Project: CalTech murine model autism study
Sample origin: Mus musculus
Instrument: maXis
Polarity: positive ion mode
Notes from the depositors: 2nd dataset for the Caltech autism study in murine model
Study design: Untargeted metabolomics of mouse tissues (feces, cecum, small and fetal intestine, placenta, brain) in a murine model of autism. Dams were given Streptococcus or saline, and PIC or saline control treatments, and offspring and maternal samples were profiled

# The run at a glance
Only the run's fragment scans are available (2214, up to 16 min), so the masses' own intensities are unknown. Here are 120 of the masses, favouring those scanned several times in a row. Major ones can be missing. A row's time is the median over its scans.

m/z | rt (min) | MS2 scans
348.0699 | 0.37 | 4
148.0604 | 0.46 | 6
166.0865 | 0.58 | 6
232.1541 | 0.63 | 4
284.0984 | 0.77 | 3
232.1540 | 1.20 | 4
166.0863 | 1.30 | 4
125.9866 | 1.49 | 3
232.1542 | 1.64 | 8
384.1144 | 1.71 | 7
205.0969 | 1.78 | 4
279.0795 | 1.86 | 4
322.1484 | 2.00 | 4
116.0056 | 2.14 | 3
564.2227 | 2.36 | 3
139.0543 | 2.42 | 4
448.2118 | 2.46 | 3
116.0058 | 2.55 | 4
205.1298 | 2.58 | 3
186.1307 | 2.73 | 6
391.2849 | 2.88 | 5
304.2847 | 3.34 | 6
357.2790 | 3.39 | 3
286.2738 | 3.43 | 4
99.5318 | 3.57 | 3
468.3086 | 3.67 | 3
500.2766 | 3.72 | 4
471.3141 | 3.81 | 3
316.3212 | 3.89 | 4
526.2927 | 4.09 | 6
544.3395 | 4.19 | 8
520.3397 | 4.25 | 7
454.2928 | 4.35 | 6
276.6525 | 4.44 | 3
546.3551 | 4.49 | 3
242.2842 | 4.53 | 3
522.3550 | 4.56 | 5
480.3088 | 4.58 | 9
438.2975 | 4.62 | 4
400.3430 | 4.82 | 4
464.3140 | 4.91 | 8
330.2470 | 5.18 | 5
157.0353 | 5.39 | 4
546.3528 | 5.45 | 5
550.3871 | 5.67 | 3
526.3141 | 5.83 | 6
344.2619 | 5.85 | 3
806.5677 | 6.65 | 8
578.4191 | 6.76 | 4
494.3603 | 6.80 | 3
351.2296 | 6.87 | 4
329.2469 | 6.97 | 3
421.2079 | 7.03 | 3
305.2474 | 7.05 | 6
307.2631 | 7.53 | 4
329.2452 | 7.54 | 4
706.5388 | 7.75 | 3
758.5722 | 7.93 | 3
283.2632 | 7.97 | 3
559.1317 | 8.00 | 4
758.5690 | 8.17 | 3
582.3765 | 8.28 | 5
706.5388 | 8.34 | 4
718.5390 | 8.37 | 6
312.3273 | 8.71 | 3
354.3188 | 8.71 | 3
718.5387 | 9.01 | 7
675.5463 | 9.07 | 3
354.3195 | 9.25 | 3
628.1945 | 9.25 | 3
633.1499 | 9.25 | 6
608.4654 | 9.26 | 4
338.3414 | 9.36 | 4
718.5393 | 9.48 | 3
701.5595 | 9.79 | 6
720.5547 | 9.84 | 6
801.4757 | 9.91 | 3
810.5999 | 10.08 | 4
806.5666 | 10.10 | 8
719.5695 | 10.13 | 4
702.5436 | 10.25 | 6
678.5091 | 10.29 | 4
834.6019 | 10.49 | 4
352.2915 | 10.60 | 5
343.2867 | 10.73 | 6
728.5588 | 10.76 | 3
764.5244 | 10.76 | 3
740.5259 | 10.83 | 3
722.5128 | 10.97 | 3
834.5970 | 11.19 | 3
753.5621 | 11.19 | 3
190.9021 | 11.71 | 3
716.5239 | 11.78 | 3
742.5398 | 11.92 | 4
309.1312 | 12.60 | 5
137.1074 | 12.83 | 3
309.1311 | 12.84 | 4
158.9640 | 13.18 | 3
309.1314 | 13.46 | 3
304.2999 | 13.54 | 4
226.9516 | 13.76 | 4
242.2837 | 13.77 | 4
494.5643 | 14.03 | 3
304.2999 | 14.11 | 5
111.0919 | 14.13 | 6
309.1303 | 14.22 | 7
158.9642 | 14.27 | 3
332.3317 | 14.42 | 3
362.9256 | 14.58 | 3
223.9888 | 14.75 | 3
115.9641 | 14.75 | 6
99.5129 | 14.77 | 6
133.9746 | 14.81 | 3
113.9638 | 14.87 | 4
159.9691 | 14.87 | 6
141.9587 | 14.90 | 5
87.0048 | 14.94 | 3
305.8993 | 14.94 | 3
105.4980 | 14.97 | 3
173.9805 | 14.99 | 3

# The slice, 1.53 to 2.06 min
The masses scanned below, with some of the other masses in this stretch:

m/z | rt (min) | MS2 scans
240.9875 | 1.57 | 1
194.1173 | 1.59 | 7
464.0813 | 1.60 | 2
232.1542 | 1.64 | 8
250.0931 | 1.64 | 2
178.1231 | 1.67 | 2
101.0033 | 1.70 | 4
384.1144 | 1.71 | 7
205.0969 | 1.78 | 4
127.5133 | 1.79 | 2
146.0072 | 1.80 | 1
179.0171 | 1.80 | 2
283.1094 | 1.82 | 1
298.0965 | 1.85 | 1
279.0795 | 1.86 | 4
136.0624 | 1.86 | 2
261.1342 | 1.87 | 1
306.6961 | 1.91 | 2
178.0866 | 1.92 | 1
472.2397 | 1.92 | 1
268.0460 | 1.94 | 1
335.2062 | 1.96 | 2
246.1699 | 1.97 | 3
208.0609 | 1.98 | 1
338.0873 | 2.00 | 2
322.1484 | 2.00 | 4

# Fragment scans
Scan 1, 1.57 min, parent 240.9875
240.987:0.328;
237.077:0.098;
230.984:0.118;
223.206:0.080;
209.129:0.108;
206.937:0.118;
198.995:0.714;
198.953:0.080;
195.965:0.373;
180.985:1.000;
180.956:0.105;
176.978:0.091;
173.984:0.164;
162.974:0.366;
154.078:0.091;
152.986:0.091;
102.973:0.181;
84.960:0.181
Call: Reads as inorganic or metal-containing ion. (p = 0.80)

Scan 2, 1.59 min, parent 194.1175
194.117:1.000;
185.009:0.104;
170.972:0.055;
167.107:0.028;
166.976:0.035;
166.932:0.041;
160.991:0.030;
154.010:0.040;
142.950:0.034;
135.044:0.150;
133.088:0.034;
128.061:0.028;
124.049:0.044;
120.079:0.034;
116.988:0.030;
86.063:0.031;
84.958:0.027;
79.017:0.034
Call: Likely formula C11H15NO2 ([M+H]+, ion C11H16NO2+).

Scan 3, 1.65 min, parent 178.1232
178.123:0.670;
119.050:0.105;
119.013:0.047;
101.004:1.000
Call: Tentative composition C11H16NO+. This scan alone may not settle the call. Some main peaks are unassigned, so the spectrum may be mixed.

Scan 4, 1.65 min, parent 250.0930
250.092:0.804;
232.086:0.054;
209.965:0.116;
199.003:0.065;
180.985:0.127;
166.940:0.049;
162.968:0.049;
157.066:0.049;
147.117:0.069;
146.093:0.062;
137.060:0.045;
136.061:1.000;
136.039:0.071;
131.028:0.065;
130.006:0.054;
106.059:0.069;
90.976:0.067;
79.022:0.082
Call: Composition C10H12N5O3+; not identified further. This scan alone may not settle the call. (p = 0.92).
Annotated peaks:
  136.039 C7H6NO2+
  136.061 C5H6N5+
  250.092 C10H12N5O3+ precursor
Possible structures (probability):
  Adenosine, Nc1ncnc2c1ncn2C1OC(CO)C(O)C1O as [M+H-H2O]+, p=0.24
  3-(6-aminopurin-9-yl)-2-oxabicyclo[3.1.0]hexane-4,6-diol, Nc1ncnc2c1ncn2C1OC2C(O)C2C1O as [M+H]+, p=0.03
  other, p=0.73

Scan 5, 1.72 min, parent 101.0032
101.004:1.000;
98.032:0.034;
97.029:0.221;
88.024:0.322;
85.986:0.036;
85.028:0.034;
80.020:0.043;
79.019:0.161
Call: No annotation.

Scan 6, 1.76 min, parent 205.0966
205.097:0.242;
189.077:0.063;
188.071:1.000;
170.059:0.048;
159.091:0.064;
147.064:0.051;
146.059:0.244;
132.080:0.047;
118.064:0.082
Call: [M+H]+, C11H12N2O2, NC(Cc1c[nH]c2ccccc12)C(=O)O, Tryptophan [level 2] The spectrum does not separate it from O=C(O)CNCc1c[nH]c2ccccc12. Belongs to Organoheterocyclic compounds / Indoles and derivatives.
Annotated peaks:
  118.064 C8H8N+ loss of C3H5NO2
  132.080 C9H10N+ loss of C2H3NO2
  146.059 C9H8NO+ loss of C2H5NO
  159.091 C10H11N2+ loss of CH2O2
  170.059 C11H8NO+ loss of H2O + NH3
  188.071 C11H10NO2+ loss of NH3
  205.097 C11H13N2O2+ precursor

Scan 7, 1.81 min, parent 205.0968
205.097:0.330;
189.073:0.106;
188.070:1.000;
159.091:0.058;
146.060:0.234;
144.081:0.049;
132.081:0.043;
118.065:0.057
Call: [M+H]+, C11H12N2O2, NC(Cc1c[nH]c2ccccc12)C(=O)O, Tryptophan [level 2] The isomer O=C(O)CNCc1c[nH]c2ccccc12 fits about as well. (Organoheterocyclic compounds / Indoles and derivatives).
Annotated peaks:
  118.065 C8H8N+ loss of C3H5NO2
  132.081 C9H10N+ loss of C2H3NO2
  144.081 C10H10N+ loss of CH3NO2
  146.060 C9H8NO+ loss of C2H5NO
  159.091 C10H11N2+ loss of CH2O2
  188.070 C11H10NO2+ loss of NH3
  205.097 C11H13N2O2+ precursor

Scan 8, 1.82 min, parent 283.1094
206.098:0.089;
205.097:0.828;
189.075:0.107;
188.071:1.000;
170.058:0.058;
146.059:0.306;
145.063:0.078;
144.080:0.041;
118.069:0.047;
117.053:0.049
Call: Likely formula C16H14N2O3 ([M+H]+, ion C16H15N2O3+). This scan alone may not settle the call. (p = 0.75).
Annotated peaks:
  144.080 C10H10N+
  146.059 C9H8NO+
  188.071 C11H10NO2+ loss of C5H5NO

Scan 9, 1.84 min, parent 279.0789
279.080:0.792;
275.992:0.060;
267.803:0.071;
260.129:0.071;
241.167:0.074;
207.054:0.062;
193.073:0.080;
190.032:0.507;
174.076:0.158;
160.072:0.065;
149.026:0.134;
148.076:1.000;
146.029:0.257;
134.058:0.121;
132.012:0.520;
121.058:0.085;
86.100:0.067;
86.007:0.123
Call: Tentatively O=C(O)C1CSC(Cc2c[nH]c3ccc(O)cc23)N1 (C13H14N2O3S, [M+H]+). This scan alone may not settle the call. (p = 0.65).
Annotated peaks:
  132.012 C4H6NO2S+
  148.076 C9H10NO+
  190.032 C10H8NOS+ loss of C3H7NO2
  207.054 C13H7N2O+
  279.080 C13H15N2O3S+ precursor
Possible structures for C13H14N2O3S [M+H]+ (probability):
  O=C(O)C1CSC(Cc2c[nH]c3ccc(O)cc23)N1, p=0.65
  other, p=0.35

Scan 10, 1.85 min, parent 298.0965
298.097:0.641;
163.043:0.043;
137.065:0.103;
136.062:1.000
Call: Tentatively 5'-methylthioadenosine, CSCC1OC(n2cnc3c(N)ncnc32)C(O)C1O (C11H15N5O3S, [M+H]+). (p = 0.55). Likely class: 5'-deoxyribonucleosides.
Annotated peaks:
  136.062 C5H6N5+
  163.043 C6H11O3S+
  298.097 C11H16N5O3S+ precursor
Possible structures for C11H15N5O3S [M+H]+ (probability):
  5'-methylthioadenosine, CSCC1OC(n2cnc3c(N)ncnc32)C(O)C1O, p=0.55
  other, p=0.45

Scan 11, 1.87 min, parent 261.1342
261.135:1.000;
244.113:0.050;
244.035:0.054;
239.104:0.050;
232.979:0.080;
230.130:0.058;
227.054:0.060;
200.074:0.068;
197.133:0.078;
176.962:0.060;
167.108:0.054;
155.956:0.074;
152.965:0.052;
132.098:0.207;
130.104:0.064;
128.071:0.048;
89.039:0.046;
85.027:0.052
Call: Low-mass fragments fit 128.071 C6H10NO2+.

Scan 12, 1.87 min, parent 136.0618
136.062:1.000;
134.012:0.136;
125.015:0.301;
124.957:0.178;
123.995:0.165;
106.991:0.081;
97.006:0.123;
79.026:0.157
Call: Tentative composition C5H6N5+.

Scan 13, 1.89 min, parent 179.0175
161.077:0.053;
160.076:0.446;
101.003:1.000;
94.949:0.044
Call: Tentative composition C4H12NaO2S2+. This scan alone may not settle the call. (p = 0.78).
Annotated peaks:
  101.003 C2H6NaOS+ loss of C2H6OS

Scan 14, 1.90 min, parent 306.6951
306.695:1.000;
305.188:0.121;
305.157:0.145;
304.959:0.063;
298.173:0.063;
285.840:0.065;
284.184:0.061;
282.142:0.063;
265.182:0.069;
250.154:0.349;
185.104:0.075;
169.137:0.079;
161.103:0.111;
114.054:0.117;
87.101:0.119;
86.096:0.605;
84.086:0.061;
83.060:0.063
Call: Low-mass fragments fit 86.096 C5H12N+, 83.060 C4H7N2+. Possible markers: 86.096 (leucine or isoleucine immonium).

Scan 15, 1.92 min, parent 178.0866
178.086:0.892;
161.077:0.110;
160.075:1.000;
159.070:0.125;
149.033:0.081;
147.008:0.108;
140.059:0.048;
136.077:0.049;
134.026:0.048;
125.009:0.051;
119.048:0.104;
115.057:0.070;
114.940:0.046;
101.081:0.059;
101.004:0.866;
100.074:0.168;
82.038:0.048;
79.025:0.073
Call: Likely formula C10H11NO2 ([M+H]+, ion C10H12NO2+).

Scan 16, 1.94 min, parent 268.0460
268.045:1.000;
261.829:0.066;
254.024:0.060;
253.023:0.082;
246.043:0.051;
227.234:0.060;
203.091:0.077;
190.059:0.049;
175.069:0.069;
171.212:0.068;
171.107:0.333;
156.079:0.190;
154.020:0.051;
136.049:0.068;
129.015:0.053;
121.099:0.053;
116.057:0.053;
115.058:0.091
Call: Unknown.

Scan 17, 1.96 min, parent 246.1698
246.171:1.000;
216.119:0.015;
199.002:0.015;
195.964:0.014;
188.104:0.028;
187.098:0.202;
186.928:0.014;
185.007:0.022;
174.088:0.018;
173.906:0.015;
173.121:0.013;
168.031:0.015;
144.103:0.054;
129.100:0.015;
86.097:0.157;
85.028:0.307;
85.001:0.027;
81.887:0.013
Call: Composition C12H24NO4+; not identified further. (p = 0.99).
Annotated peaks:
  85.028 C4H5O2+
  86.097 C5H12N+
  246.171 C12H24NO4+ precursor

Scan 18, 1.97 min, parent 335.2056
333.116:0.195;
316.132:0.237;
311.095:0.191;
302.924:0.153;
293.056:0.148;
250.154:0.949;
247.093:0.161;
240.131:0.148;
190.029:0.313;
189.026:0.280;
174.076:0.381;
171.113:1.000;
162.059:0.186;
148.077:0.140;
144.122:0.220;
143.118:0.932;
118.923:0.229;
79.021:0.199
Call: Low-mass fragments fit 143.118 C7H15N2O+.

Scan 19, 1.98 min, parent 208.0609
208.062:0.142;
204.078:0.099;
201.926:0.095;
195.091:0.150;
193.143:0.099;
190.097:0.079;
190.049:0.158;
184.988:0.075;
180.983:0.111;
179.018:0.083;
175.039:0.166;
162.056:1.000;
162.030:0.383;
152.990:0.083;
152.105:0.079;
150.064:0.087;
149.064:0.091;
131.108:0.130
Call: Composition C10H10NO4+; not identified further. (p = 0.99).
Annotated peaks:
  162.030 C9H6O3+•
  162.056 C9H8NO2+ loss of CH2O2
  190.049 C10H8NO3+ loss of H2O
  208.062 C10H10NO4+ precursor

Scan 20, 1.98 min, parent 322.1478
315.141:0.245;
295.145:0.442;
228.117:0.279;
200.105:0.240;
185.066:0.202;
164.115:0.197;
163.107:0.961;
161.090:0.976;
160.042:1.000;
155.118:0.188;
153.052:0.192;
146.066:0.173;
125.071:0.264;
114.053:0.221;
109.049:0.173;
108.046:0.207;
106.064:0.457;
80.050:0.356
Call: Low-mass fragments fit 155.118 C8H15N2O+, 125.071 C6H9N2O+, 109.049 C3H9O4+, 80.050 C5H6N+.

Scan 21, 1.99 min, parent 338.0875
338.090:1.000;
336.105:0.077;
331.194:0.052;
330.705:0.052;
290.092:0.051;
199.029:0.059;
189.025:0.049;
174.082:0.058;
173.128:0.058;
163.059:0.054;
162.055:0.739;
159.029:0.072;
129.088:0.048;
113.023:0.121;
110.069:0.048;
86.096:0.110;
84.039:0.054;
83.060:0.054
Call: Precursor loses C6H8O6 to 162.055. Low-mass fragments fit 113.023 C5H5O3+, 86.096 C5H12N+, 83.060 C4H7N2+.

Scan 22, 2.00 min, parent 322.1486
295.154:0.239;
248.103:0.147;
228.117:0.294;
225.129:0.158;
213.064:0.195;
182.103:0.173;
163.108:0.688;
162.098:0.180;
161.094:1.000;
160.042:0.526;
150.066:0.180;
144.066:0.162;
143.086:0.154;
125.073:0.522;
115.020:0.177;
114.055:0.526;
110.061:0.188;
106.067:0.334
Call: Low-mass fragments fit 143.086 C11H11+, 114.055 C5H8NO2+, 110.061 C6H8NO+.

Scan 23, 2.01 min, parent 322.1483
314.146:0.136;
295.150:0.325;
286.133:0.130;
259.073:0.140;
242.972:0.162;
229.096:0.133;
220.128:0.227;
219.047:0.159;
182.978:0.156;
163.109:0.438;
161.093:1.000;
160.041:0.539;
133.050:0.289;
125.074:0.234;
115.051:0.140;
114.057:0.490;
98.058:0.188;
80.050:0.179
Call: Low-mass fragments fit 80.050 C5H6N+.

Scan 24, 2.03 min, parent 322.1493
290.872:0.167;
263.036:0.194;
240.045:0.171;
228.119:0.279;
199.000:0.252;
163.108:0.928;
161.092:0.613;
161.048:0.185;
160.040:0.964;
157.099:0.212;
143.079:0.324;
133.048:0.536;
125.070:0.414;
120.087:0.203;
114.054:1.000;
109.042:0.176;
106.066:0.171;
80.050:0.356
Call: Low-mass fragments fit 106.066 C7H8N+, 80.050 C5H6N+.

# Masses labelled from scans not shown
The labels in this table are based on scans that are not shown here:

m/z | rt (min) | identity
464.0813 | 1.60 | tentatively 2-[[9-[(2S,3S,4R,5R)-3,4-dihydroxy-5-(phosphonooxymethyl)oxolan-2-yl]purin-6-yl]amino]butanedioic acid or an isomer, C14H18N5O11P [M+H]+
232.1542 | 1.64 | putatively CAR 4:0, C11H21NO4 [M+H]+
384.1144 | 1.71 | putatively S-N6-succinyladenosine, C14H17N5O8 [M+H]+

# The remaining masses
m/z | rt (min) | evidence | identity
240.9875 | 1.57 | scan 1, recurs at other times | probably an inorganic or metal-containing ion (perhaps background, or a peak's tail)
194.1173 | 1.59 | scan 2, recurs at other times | probably C11H15NO2 [M+H]+ (perhaps background, or a peak's tail)
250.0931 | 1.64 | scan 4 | probably C10H12N5O3+
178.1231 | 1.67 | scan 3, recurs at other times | tentatively C11H16NO+ (the spectrum may be mixed) (perhaps background, or a peak's tail)
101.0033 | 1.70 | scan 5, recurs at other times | no label (perhaps background, or a peak's tail)
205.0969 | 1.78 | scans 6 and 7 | putatively Tryptophan or an isomer, C11H12N2O2 [M+H]+
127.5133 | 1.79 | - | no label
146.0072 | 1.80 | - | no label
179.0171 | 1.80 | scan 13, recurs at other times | tentatively C4H12NaO2S2+ (perhaps background, or a peak's tail)
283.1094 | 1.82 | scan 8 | probably C16H14N2O3 [M+H]+
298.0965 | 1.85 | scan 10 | tentatively 5'-methylthioadenosine, C11H15N5O3S [M+H]+
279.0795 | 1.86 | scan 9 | tentatively O=C(O)C1CSC(Cc2c[nH]c3ccc(O)cc23)N1, C13H14N2O3S [M+H]+
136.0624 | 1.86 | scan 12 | tentatively C5H6N5+
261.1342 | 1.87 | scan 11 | no label
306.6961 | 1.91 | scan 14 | no label
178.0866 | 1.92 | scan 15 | probably C10H11NO2 [M+H]+
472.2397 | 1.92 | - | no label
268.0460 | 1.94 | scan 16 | no label
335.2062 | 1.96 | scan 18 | no label
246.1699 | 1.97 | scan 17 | C12H24NO4+
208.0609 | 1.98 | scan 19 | C10H10NO4+
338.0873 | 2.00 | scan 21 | no label
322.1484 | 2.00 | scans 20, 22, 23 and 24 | no label